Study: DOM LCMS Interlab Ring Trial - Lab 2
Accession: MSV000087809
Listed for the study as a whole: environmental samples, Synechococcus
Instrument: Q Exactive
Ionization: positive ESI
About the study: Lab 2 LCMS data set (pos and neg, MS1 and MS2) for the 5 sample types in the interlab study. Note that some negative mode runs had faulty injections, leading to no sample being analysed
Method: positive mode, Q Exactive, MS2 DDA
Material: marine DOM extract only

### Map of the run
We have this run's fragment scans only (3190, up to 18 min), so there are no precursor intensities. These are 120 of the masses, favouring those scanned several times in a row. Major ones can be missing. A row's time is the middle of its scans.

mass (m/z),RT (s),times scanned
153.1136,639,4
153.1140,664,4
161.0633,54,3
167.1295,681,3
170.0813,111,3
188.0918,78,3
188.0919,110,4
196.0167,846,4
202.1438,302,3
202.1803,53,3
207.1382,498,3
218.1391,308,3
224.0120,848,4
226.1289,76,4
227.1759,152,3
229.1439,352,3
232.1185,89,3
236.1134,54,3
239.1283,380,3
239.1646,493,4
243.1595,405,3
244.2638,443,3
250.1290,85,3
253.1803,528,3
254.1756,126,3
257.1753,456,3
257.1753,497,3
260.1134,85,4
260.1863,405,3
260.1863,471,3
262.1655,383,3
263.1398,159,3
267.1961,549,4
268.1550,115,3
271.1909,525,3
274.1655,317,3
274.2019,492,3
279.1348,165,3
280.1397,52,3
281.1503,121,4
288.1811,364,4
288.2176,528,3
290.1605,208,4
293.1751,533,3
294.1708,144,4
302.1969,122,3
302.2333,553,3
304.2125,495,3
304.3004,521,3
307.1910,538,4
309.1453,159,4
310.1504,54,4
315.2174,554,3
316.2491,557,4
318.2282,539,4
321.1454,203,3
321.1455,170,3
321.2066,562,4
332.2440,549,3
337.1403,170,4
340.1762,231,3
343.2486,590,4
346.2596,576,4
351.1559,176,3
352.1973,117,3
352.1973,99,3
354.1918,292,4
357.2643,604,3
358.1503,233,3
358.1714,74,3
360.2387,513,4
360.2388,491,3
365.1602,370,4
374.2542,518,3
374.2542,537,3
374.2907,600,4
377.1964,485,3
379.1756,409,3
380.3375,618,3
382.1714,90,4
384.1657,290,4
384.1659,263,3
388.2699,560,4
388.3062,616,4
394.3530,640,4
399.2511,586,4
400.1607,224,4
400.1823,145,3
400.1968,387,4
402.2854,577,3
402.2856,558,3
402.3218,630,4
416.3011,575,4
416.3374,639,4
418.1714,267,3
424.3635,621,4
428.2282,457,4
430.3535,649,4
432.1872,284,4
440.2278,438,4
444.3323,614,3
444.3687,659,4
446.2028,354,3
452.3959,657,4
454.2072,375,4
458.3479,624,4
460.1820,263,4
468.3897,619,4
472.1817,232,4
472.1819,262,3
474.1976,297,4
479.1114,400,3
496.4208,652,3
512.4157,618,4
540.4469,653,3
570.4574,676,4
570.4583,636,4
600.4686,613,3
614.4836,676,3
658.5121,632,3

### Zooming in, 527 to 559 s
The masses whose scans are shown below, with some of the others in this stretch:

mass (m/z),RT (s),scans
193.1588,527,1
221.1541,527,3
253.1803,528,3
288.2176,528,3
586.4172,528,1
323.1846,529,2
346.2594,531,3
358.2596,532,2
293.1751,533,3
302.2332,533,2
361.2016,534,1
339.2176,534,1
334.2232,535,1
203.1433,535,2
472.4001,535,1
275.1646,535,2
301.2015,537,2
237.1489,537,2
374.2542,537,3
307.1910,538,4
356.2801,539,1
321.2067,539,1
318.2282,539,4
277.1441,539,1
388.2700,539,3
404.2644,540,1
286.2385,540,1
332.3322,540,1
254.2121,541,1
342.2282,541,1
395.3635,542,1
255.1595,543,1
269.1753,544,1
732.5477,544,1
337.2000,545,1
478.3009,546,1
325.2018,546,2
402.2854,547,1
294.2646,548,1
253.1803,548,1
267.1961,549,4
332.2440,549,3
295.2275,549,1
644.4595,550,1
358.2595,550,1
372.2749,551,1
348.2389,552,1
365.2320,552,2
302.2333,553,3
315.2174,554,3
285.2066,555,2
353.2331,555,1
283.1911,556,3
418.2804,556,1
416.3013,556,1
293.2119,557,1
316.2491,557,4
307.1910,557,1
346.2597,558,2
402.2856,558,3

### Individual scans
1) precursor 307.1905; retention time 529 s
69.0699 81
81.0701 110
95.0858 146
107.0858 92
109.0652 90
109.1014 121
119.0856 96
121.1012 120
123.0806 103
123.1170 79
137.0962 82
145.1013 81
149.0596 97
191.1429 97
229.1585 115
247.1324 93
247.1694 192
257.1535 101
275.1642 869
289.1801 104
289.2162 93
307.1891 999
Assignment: The ion is C18H27O4+.
Peak formulas, by exact mass: 69.0699 C5H9+ | 81.0701 C6H9+ | 95.0858 C7H11+ | 107.0858 C8H11+ | 109.0652 C7H9O+ | 109.1014 C8H13+ | 119.0856 C9H11+ | 121.1012 C9H13+ | 123.1170 C9H15+ | 137.0962 C9H13O+ | 145.1013 C11H13+ | 149.0596 C9H9O2+ | 191.1429 C13H19O+ | 229.1585 C16H21O+ | 247.1324 C15H19O3+ | 247.1694 C16H23O2+ | 257.1535 C17H21O2+ | 275.1642 C17H23O3+ | 289.1801 C18H25O3+ | 307.1891 C18H27O4+ precursor

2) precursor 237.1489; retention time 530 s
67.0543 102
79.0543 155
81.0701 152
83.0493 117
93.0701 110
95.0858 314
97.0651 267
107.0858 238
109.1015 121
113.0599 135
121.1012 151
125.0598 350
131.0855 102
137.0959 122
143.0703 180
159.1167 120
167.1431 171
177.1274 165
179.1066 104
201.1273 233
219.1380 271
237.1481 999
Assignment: The ion is C14H21O3+. Possibly formed in the source.
Peak formulas, by exact mass: 67.0543 C5H7+ | 79.0543 C6H7+ | 81.0701 C6H9+ | 83.0493 C5H7O+ | 93.0701 C7H9+ | 95.0858 C7H11+ | 97.0651 C6H9O+ | 107.0858 C8H11+ | 109.1015 C8H13+ | 113.0599 C6H9O2+ | 121.1012 C9H13+ | 125.0598 C7H9O2+ | 131.0855 C10H11+ | 137.0959 C9H13O+ | 143.0703 C7H11O3+ | 159.1167 C12H15+ | 167.1431 C11H19O+ | 177.1274 C12H17O+ | 179.1066 C11H15O2+ | 201.1273 C14H17O+ | 219.1380 C14H19O2+ | 237.1481 C14H21O3+ precursor

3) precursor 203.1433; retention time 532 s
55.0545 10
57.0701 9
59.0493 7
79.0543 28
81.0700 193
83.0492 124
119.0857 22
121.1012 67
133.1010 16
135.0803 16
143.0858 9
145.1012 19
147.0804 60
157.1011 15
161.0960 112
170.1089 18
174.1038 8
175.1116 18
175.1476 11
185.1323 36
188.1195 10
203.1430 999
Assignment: The ion is C14H19O+.
Peak formulas, by exact mass: 55.0545 C4H7+ | 57.0701 C4H9+ | 79.0543 C6H7+ | 81.0700 C6H9+ | 83.0492 C5H7O+ | 119.0857 C9H11+ | 121.1012 C9H13+ | 133.1010 C10H13+ | 135.0803 C9H11O+ | 143.0858 C11H11+ | 145.1012 C11H13+ | 147.0804 C10H11O+ | 157.1011 C12H13+ | 161.0960 C11H13O+ | 175.1116 C12H15O+ | 175.1476 C13H19+ | 185.1323 C14H17+ | 203.1430 C14H19O+ precursor

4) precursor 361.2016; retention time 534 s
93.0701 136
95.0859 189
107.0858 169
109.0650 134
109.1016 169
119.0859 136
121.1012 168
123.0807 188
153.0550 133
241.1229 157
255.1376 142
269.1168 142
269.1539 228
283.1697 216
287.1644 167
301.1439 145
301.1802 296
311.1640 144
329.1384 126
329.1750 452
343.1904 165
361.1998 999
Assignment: The ion is C21H29O5+.
Peak formulas, by exact mass: 93.0701 C7H9+ | 95.0859 C7H11+ | 107.0858 C8H11+ | 109.0650 C7H9O+ | 109.1016 C8H13+ | 119.0859 C9H11+ | 121.1012 C9H13+ | 153.0550 C8H9O3+ | 241.1229 C16H17O2+ | 255.1376 C17H19O2+ | 269.1539 C18H21O2+ | 283.1697 C19H23O2+ | 287.1644 C18H23O3+ | 301.1439 C18H21O4+ | 301.1802 C19H25O3+ | 311.1640 C20H23O3+ | 329.1750 C20H25O4+ | 343.1904 C21H27O4+ | 361.1998 C21H29O5+ precursor

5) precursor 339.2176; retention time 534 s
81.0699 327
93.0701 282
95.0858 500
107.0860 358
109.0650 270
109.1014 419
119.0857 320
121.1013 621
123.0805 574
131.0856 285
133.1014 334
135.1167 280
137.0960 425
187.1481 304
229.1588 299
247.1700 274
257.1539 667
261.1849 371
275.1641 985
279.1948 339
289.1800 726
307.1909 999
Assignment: The ion is C19H31O5+.
Peak formulas, by exact mass: 81.0699 C6H9+ | 93.0701 C7H9+ | 95.0858 C7H11+ | 107.0860 C8H11+ | 109.0650 C7H9O+ | 109.1014 C8H13+ | 119.0857 C9H11+ | 121.1013 C9H13+ | 131.0856 C10H11+ | 133.1014 C10H13+ | 135.1167 C10H15+ | 137.0960 C9H13O+ | 187.1481 C14H19+ | 229.1588 C16H21O+ | 247.1700 C16H23O2+ | 257.1539 C17H21O2+ | 261.1849 C17H25O2+ | 275.1641 C17H23O3+ | 279.1948 C17H27O3+ | 289.1800 C18H25O3+ | 307.1909 C18H27O4+

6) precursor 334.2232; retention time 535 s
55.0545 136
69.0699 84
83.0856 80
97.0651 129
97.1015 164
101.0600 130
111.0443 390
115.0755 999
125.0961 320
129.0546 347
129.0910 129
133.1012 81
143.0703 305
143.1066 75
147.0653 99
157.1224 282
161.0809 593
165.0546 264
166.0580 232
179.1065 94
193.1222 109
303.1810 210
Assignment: Likely formula C16H28O6 ([M+NH4]+, ion C16H32NO6+). Likely class: Fatty Acyls.
Peak formulas, by exact mass: 55.0545 C4H7+ | 69.0699 C5H9+ | 83.0856 C6H11+ | 97.0651 C6H9O+ | 97.1015 C7H13+ | 101.0600 C5H9O2+ | 111.0443 C6H7O2+ | 115.0755 C6H11O2+ | 125.0961 C8H13O+ | 129.0546 C6H9O3+ | 129.0910 C7H13O2+ | 133.1012 C10H13+ | 143.0703 C7H11O3+ | 143.1066 C8H15O2+ | 147.0653 C6H11O4+ | 157.1224 C9H17O2+ | 161.0809 C7H13O4+ | 165.0546 C9H9O3+ | 179.1065 C11H15O2+ | 303.1810 C15H27O6+

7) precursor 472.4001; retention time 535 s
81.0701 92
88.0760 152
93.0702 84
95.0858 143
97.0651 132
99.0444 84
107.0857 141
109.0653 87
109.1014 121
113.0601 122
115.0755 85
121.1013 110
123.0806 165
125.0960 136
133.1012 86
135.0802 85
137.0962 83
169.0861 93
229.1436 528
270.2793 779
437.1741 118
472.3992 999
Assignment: The ion is C27H54NO5+.
Peak formulas, by exact mass: 81.0701 C6H9+ | 93.0702 C7H9+ | 95.0858 C7H11+ | 97.0651 C6H9O+ | 99.0444 C5H7O2+ | 107.0857 C8H11+ | 109.0653 C7H9O+ | 109.1014 C8H13+ | 113.0601 C6H9O2+ | 115.0755 C6H11O2+ | 121.1013 C9H13+ | 125.0960 C8H13O+ | 133.1012 C10H13+ | 135.0802 C9H11O+ | 137.0962 C9H13O+ | 169.0861 C9H13O3+ | 229.1436 C12H21O4+ | 270.2793 C17H36NO+ | 472.3992 C27H54NO5+ precursor

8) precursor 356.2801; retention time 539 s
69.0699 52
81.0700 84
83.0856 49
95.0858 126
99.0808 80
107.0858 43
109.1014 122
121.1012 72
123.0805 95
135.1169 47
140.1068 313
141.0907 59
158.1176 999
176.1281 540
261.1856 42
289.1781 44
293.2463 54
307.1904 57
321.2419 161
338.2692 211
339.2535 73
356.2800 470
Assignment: The ion is C20H38NO4+.
Peak formulas, by exact mass: 69.0699 C5H9+ | 81.0700 C6H9+ | 83.0856 C6H11+ | 95.0858 C7H11+ | 99.0808 C6H11O+ | 107.0858 C8H11+ | 109.1014 C8H13+ | 121.1012 C9H13+ | 135.1169 C10H15+ | 140.1068 C8H14NO+ | 141.0907 C8H13O2+ | 158.1176 C8H16NO2+ | 176.1281 C8H18NO3+ | 261.1856 C17H25O2+ | 293.2463 C19H33O2+ | 321.2419 C20H33O3+ | 338.2692 C20H36NO3+ | 339.2535 C20H35O4+ | 356.2800 C20H38NO4+ precursor

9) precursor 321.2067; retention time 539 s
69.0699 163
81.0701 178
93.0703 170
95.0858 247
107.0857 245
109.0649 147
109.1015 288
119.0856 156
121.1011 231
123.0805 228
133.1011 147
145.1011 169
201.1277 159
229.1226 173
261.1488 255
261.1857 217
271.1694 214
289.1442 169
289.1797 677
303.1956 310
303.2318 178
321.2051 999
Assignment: The ion is C19H29O4+. Possibly formed in the source.
Peak formulas, by exact mass: 69.0699 C5H9+ | 81.0701 C6H9+ | 93.0703 C7H9+ | 95.0858 C7H11+ | 107.0857 C8H11+ | 109.0649 C7H9O+ | 109.1015 C8H13+ | 119.0856 C9H11+ | 121.1011 C9H13+ | 133.1011 C10H13+ | 145.1011 C11H13+ | 201.1277 C14H17O+ | 261.1488 C16H21O3+ | 261.1857 C17H25O2+ | 271.1694 C18H23O2+ | 289.1797 C18H25O3+ | 303.1956 C19H27O3+ | 321.2051 C19H29O4+ precursor

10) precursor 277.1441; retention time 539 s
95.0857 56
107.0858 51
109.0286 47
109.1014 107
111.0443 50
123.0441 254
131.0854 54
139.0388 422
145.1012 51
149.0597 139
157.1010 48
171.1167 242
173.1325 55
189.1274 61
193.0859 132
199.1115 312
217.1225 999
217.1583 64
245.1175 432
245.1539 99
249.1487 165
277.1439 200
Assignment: The ion is C16H21O4+.
Peak formulas, by exact mass: 95.0857 C7H11+ | 107.0858 C8H11+ | 109.0286 C6H5O2+ | 109.1014 C8H13+ | 111.0443 C6H7O2+ | 123.0441 C7H7O2+ | 131.0854 C10H11+ | 139.0388 C7H7O3+ | 145.1012 C11H13+ | 149.0597 C9H9O2+ | 157.1010 C12H13+ | 171.1167 C13H15+ | 173.1325 C13H17+ | 189.1274 C13H17O+ | 193.0859 C11H13O3+ | 199.1115 C14H15O+ | 217.1225 C14H17O2+ | 245.1175 C15H17O3+ | 249.1487 C15H21O3+ | 277.1439 C16H21O4+ precursor

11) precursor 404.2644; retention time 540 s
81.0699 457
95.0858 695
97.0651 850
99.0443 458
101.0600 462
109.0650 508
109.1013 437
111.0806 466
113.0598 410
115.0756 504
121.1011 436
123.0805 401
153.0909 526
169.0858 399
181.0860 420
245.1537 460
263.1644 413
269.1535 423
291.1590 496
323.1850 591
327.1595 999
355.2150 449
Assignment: Likely formula C20H34O7 ([M+NH4]+, ion C20H38NO7+).
Peak formulas, by exact mass: 81.0699 C6H9+ | 95.0858 C7H11+ | 97.0651 C6H9O+ | 99.0443 C5H7O2+ | 101.0600 C5H9O2+ | 109.0650 C7H9O+ | 109.1013 C8H13+ | 111.0806 C7H11O+ | 113.0598 C6H9O2+ | 115.0756 C6H11O2+ | 121.1011 C9H13+ | 153.0909 C9H13O2+ | 169.0858 C9H13O3+ | 181.0860 C10H13O3+ | 291.1590 C17H23O4+ | 323.1850 C18H27O5+

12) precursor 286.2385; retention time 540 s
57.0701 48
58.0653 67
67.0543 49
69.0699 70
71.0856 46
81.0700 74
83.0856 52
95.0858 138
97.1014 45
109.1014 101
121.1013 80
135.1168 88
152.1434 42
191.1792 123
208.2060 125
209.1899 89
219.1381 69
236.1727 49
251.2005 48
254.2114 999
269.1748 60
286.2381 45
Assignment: Likely formula C16H31NO3 ([M+H]+, ion C16H32NO3+).
Peak formulas, by exact mass: 57.0701 C4H9+ | 58.0653 C3H8N+ | 67.0543 C5H7+ | 69.0699 C5H9+ | 71.0856 C5H11+ | 81.0700 C6H9+ | 83.0856 C6H11+ | 95.0858 C7H11+ | 97.1014 C7H13+ | 109.1014 C8H13+ | 121.1013 C9H13+ | 135.1168 C10H15+ | 152.1434 C10H18N+ | 191.1792 C14H23+ | 208.2060 C14H26N+ | 209.1899 C14H25O+ | 251.2005 C16H27O2+ | 254.2114 C15H28NO2+ | 286.2381 C16H32NO3+ precursor

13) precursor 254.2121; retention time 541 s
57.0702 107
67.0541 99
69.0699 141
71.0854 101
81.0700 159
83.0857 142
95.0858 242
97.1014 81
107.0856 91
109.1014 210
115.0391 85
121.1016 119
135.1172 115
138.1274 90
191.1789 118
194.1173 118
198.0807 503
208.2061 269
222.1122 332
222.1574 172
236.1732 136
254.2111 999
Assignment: The ion is C15H28NO2+.
Peak formulas, by exact mass: 57.0702 C4H9+ | 67.0541 C5H7+ | 69.0699 C5H9+ | 71.0854 C5H11+ | 81.0700 C6H9+ | 83.0857 C6H11+ | 95.0858 C7H11+ | 97.1014 C7H13+ | 107.0856 C8H11+ | 109.1014 C8H13+ | 121.1016 C9H13+ | 135.1172 C10H15+ | 138.1274 C9H16N+ | 191.1789 C14H23+ | 208.2061 C14H26N+ | 254.2111 C15H28NO2+ precursor

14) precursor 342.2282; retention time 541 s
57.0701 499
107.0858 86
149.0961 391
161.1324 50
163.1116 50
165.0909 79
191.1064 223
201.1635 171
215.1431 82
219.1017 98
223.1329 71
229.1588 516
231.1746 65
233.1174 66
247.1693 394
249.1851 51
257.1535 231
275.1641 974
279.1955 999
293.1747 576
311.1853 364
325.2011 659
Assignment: Likely formula C18H28O5 ([M+NH4]+, ion C18H32NO5+).
Peak formulas, by exact mass: 57.0701 C4H9+ | 107.0858 C8H11+ | 149.0961 C10H13O+ | 161.1324 C12H17+ | 163.1116 C11H15O+ | 165.0909 C10H13O2+ | 201.1635 C15H21+ | 215.1431 C15H19O+ | 223.1329 C13H19O3+ | 229.1588 C16H21O+ | 231.1746 C16H23O+ | 247.1693 C16H23O2+ | 249.1851 C16H25O2+ | 257.1535 C17H21O2+ | 275.1641 C17H23O3+ | 279.1955 C17H27O3+ | 293.1747 C17H25O4+ | 311.1853 C17H27O5+ | 325.2011 C18H29O5+

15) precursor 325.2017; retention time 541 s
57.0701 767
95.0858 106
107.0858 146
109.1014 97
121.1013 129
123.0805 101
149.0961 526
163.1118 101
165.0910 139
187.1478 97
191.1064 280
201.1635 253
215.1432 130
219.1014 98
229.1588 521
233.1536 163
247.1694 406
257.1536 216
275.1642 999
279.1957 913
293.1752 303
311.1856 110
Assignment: The ion is C18H29O5+.
Peak formulas, by exact mass: 57.0701 C4H9+ | 95.0858 C7H11+ | 107.0858 C8H11+ | 109.1014 C8H13+ | 121.1013 C9H13+ | 149.0961 C10H13O+ | 163.1118 C11H15O+ | 165.0910 C10H13O2+ | 187.1478 C14H19+ | 191.1064 C12H15O2+ | 201.1635 C15H21+ | 215.1432 C15H19O+ | 229.1588 C16H21O+ | 233.1536 C15H21O2+ | 247.1694 C16H23O2+ | 257.1536 C17H21O2+ | 275.1642 C17H23O3+ | 279.1957 C17H27O3+ | 293.1752 C17H25O4+ | 311.1856 C17H27O5+

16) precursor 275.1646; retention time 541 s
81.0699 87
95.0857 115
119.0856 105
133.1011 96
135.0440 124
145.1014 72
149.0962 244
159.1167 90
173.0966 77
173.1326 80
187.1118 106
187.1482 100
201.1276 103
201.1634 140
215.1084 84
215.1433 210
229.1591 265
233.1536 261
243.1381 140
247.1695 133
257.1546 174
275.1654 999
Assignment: The ion is C17H23O3+.
Peak formulas, by exact mass: 81.0699 C6H9+ | 95.0857 C7H11+ | 119.0856 C9H11+ | 133.1011 C10H13+ | 135.0440 C8H7O2+ | 145.1014 C11H13+ | 149.0962 C10H13O+ | 159.1167 C12H15+ | 173.0966 C12H13O+ | 173.1326 C13H17+ | 187.1118 C13H15O+ | 187.1482 C14H19+ | 201.1276 C14H17O+ | 201.1634 C15H21+ | 215.1433 C15H19O+ | 229.1591 C16H21O+ | 233.1536 C15H21O2+ | 243.1381 C16H19O2+ | 247.1695 C16H23O2+ | 257.1546 C17H21O2+ | 275.1654 C17H23O3+ precursor

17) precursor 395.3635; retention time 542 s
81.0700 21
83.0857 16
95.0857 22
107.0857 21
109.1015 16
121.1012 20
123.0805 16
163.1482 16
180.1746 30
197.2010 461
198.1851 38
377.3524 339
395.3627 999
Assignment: Tentative composition C24H47N2O2+.
Peak formulas, by exact mass: 81.0700 C6H9+ | 95.0857 C7H11+ | 107.0857 C8H11+ | 121.1012 C9H13+ | 180.1746 C12H22N+ | 197.2010 C12H25N2+ | 198.1851 C12H24NO+ | 377.3524 C24H45N2O+ | 395.3627 C24H47N2O2+ precursor

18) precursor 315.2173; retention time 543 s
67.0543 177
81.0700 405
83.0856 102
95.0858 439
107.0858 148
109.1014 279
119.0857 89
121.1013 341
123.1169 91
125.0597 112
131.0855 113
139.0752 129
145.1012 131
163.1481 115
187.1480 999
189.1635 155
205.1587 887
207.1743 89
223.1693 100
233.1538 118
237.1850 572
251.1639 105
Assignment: Likely formula C17H30O5 ([M+H]+, ion C17H31O5+).
Peak formulas, by exact mass: 67.0543 C5H7+ | 81.0700 C6H9+ | 83.0856 C6H11+ | 95.0858 C7H11+ | 107.0858 C8H11+ | 109.1014 C8H13+ | 119.0857 C9H11+ | 121.1013 C9H13+ | 123.1169 C9H15+ | 125.0597 C7H9O2+ | 131.0855 C10H11+ | 139.0752 C8H11O2+ | 145.1012 C11H13+ | 163.1481 C12H19+ | 187.1480 C14H19+ | 189.1635 C14H21+ | 205.1587 C14H21O+ | 207.1743 C14H23O+ | 223.1693 C14H23O2+ | 233.1538 C15H21O2+ | 237.1850 C15H25O2+ | 251.1639 C15H23O3+

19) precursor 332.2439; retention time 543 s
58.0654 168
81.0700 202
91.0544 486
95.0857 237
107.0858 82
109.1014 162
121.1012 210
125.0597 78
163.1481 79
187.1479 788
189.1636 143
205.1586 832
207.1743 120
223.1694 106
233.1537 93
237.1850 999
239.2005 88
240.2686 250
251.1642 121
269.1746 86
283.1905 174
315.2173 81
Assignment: The ion is C17H34NO5+.
Peak formulas, by exact mass: 81.0700 C6H9+ | 91.0544 C7H7+ | 95.0857 C7H11+ | 107.0858 C8H11+ | 109.1014 C8H13+ | 121.1012 C9H13+ | 125.0597 C7H9O2+ | 163.1481 C12H19+ | 187.1479 C14H19+ | 189.1636 C14H21+ | 205.1586 C14H21O+ | 207.1743 C14H23O+ | 223.1694 C14H23O2+ | 233.1537 C15H21O2+ | 237.1850 C15H25O2+ | 239.2005 C15H27O2+ | 251.1642 C15H23O3+ | 269.1746 C15H25O4+ | 283.1905 C16H27O4+ | 315.2173 C17H31O5+

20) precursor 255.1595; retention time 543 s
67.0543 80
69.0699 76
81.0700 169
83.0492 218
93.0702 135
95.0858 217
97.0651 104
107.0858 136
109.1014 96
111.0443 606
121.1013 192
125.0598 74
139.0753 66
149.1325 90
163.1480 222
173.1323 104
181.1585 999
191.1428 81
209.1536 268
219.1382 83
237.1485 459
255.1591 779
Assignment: The ion is C14H23O4+.
Peak formulas, by exact mass: 67.0543 C5H7+ | 69.0699 C5H9+ | 81.0700 C6H9+ | 83.0492 C5H7O+ | 93.0702 C7H9+ | 95.0858 C7H11+ | 97.0651 C6H9O+ | 107.0858 C8H11+ | 109.1014 C8H13+ | 111.0443 C6H7O2+ | 121.1013 C9H13+ | 125.0598 C7H9O2+ | 139.0753 C8H11O2+ | 149.1325 C11H17+ | 163.1480 C12H19+ | 173.1323 C13H17+ | 181.1585 C12H21O+ | 191.1428 C13H19O+ | 209.1536 C13H21O2+ | 219.1382 C14H19O2+ | 237.1485 C14H21O3+ | 255.1591 C14H23O4+ precursor

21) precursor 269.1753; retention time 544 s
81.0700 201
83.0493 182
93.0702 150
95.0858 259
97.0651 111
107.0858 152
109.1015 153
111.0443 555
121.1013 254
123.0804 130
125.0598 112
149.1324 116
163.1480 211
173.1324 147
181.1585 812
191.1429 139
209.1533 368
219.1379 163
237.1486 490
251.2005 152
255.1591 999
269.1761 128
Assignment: The ion is C15H25O4+.
Peak formulas, by exact mass: 81.0700 C6H9+ | 83.0493 C5H7O+ | 93.0702 C7H9+ | 95.0858 C7H11+ | 97.0651 C6H9O+ | 107.0858 C8H11+ | 109.1015 C8H13+ | 111.0443 C6H7O2+ | 121.1013 C9H13+ | 125.0598 C7H9O2+ | 149.1324 C11H17+ | 163.1480 C12H19+ | 173.1324 C13H17+ | 181.1585 C12H21O+ | 191.1429 C13H19O+ | 209.1533 C13H21O2+ | 219.1379 C14H19O2+ | 237.1486 C14H21O3+ | 255.1591 C14H23O4+ | 269.1761 C15H25O4+ precursor

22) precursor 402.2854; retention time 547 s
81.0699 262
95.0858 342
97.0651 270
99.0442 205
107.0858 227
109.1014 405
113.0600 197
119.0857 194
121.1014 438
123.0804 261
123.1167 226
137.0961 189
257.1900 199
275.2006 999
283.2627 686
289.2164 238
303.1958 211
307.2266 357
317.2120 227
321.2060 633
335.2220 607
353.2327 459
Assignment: Likely formula C21H36O6 ([M+NH4]+, ion C21H40NO6+).
Peak formulas, by exact mass: 81.0699 C6H9+ | 95.0858 C7H11+ | 97.0651 C6H9O+ | 99.0442 C5H7O2+ | 107.0858 C8H11+ | 109.1014 C8H13+ | 113.0600 C6H9O2+ | 119.0857 C9H11+ | 121.1014 C9H13+ | 123.1167 C9H15+ | 137.0961 C9H13O+ | 257.1900 C18H25O+ | 275.2006 C18H27O2+ | 283.2627 C18H35O2+ | 289.2164 C19H29O2+ | 303.1958 C19H27O3+ | 307.2266 C19H31O3+ | 317.2120 C20H29O3+ | 321.2060 C19H29O4+ | 335.2220 C20H31O4+ | 353.2327 C20H33O5+

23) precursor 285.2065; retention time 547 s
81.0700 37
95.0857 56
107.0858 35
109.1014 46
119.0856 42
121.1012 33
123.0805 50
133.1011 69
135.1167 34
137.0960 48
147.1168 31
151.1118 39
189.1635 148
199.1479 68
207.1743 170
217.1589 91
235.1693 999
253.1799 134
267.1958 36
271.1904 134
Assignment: Likely formula C16H28O4 ([M+H]+, ion C16H29O4+).
Peak formulas, by exact mass: 95.0857 C7H11+ | 109.1014 C8H13+ | 119.0856 C9H11+ | 133.1011 C10H13+ | 137.0960 C9H13O+ | 189.1635 C14H21+ | 199.1479 C15H19+ | 207.1743 C14H23O+ | 217.1589 C15H21O+ | 235.1693 C15H23O2+ | 253.1799 C15H25O3+ | 271.1904 C15H27O4+

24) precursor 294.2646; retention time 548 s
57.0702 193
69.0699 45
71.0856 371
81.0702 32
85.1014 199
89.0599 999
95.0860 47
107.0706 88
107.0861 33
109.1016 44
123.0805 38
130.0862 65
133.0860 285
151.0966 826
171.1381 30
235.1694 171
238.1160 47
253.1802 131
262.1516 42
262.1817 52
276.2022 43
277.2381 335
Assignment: Likely formula C15H32O4 ([M+NH4]+, ion C15H36NO4+). Likely class: Organooxygen compounds.
Peak formulas, by exact mass: 57.0702 C4H9+ | 69.0699 C5H9+ | 71.0856 C5H11+ | 85.1014 C6H13+ | 95.0860 C7H11+ | 107.0706 C4H11O3+ | 109.1016 C8H13+ | 151.0966 C6H15O4+ | 277.2381 C15H33O4+
Possible structures for C15H32O4 [M+NH4]+ (probability): 2-[2-(2-nonoxyethoxy)ethoxy]ethanol, CCCCCCCCCOCCOCCOCCO 0.49 | 2-[2-[2-(7-methyloctoxy)ethoxy]ethoxy]ethanol, CC(C)CCCCCCOCCOCCOCCO 0.04 | 2-[2-[2-(6-methyloctoxy)ethoxy]ethoxy]ethanol, CCC(C)CCCCCOCCOCCOCCO 0.04 | not listed 0.43

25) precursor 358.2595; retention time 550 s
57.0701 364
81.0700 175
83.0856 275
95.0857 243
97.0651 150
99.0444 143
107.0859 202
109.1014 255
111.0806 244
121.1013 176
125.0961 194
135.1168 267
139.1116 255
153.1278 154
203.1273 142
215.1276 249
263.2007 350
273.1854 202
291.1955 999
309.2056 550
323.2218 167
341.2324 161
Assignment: The ion is C19H36NO5+.
Peak formulas, by exact mass: 57.0701 C4H9+ | 81.0700 C6H9+ | 83.0856 C6H11+ | 95.0857 C7H11+ | 97.0651 C6H9O+ | 99.0444 C5H7O2+ | 107.0859 C8H11+ | 109.1014 C8H13+ | 111.0806 C7H11O+ | 121.1013 C9H13+ | 125.0961 C8H13O+ | 135.1168 C10H15+ | 139.1116 C9H15O+ | 153.1278 C10H17O+ | 203.1273 C10H19O4+ | 215.1276 C11H19O4+ | 263.2007 C17H27O2+ | 273.1854 C18H25O2+ | 291.1955 C18H27O3+ | 309.2056 C18H29O4+ | 323.2218 C19H31O4+ | 341.2324 C19H33O5+

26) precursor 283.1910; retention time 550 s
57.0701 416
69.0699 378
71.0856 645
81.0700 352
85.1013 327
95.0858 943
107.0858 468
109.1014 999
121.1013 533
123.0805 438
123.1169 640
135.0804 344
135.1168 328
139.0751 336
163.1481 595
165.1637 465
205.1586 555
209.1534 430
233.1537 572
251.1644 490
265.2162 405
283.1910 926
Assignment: The ion is C16H27O4+.
Peak formulas, by exact mass: 57.0701 C4H9+ | 69.0699 C5H9+ | 71.0856 C5H11+ | 81.0700 C6H9+ | 85.1013 C6H13+ | 95.0858 C7H11+ | 107.0858 C8H11+ | 109.1014 C8H13+ | 121.1013 C9H13+ | 123.1169 C9H15+ | 135.0804 C9H11O+ | 135.1168 C10H15+ | 139.0751 C8H11O2+ | 163.1481 C12H19+ | 165.1637 C12H21+ | 205.1586 C14H21O+ | 209.1534 C13H21O2+ | 233.1537 C15H21O2+ | 251.1644 C15H23O3+ | 283.1910 C16H27O4+ precursor

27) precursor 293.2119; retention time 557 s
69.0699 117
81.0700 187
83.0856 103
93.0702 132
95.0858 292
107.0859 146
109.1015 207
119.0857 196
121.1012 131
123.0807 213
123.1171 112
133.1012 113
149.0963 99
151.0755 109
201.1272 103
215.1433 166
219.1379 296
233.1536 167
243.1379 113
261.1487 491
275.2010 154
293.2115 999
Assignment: The ion is C18H29O3+.
Peak formulas, by exact mass: 69.0699 C5H9+ | 81.0700 C6H9+ | 83.0856 C6H11+ | 93.0702 C7H9+ | 95.0858 C7H11+ | 107.0859 C8H11+ | 109.1015 C8H13+ | 119.0857 C9H11+ | 121.1012 C9H13+ | 123.1171 C9H15+ | 133.1012 C10H13+ | 149.0963 C10H13O+ | 151.0755 C9H11O2+ | 215.1433 C15H19O+ | 219.1379 C14H19O2+ | 233.1536 C15H21O2+ | 275.2010 C18H27O2+ | 293.2115 C18H29O3+ precursor

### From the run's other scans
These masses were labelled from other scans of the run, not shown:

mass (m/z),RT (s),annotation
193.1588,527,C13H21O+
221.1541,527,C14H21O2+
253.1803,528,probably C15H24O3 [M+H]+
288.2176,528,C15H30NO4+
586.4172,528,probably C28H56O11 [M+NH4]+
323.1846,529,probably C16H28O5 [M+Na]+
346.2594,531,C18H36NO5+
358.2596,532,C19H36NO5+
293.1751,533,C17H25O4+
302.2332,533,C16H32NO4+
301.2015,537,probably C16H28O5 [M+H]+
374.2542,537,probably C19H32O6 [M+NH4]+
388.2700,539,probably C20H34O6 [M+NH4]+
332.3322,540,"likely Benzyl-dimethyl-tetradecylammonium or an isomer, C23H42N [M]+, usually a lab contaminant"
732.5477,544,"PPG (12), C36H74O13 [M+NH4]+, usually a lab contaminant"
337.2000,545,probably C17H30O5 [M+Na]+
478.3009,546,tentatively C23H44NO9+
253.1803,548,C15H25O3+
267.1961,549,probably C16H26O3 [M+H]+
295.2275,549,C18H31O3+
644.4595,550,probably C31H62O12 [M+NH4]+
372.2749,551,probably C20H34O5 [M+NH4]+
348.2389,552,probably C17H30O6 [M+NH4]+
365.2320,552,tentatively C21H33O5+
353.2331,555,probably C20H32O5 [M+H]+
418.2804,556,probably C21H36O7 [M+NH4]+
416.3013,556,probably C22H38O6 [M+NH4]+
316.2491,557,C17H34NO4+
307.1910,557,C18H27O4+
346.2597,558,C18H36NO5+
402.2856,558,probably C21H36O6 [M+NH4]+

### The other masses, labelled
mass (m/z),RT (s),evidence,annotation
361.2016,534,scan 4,C21H29O5+
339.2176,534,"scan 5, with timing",probably [M+H-H2O]+ of the molecule that gives 374.2542 (C19H32O6)
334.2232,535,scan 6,probably C16H28O6 [M+NH4]+
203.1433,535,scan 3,C14H19O+
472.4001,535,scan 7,C27H54NO5+
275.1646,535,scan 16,C17H23O3+
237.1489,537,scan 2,C14H21O3+
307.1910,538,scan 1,C18H27O4+
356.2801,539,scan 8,C20H38NO4+
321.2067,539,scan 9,C19H29O4+
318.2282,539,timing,probably [M+NH4]+ of the molecule that gives 301.2015 (C16H28O5)
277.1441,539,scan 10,C16H21O4+
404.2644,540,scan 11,probably C20H34O7 [M+NH4]+
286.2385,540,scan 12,probably C16H31NO3 [M+H]+
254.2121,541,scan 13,C15H28NO2+
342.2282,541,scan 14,probably C18H28O5 [M+NH4]+
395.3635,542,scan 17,tentatively C24H47N2O2+
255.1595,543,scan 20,C14H23O4+
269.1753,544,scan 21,C15H25O4+
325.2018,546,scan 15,C18H29O5+
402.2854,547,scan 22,probably C21H36O6 [M+NH4]+
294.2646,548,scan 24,probably C15H32O4 [M+NH4]+
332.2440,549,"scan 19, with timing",probably [M+NH4]+ of the molecule that gives 337.2000 (C17H30O5)
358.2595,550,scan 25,C19H36NO5+
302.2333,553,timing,probably [M+NH4]+ of the molecule that gives 285.2066 (C16H28O4)
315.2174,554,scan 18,probably C17H30O5 [M+H]+
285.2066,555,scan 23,probably C16H28O4 [M+H]+
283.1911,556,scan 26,C16H27O4+
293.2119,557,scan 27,C18H29O3+

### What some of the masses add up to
- At 537 s, 2 masses probably come from one molecule, C16H28O5: 301.2015 [M+H]+ and 318.2282 [M+NH4]+.
- At 537 s, 2 masses probably come from one molecule, C19H32O6: 374.2542 [M+NH4]+ and 339.2176 [M+H-H2O]+.
- At 545 s, 2 masses probably come from one molecule, C17H30O5: 337.2000 [M+Na]+ and 332.2440 [M+NH4]+.
- At 555 s, 2 masses probably come from one molecule, C16H28O4: 285.2066 [M+H]+ and 302.2333 [M+NH4]+.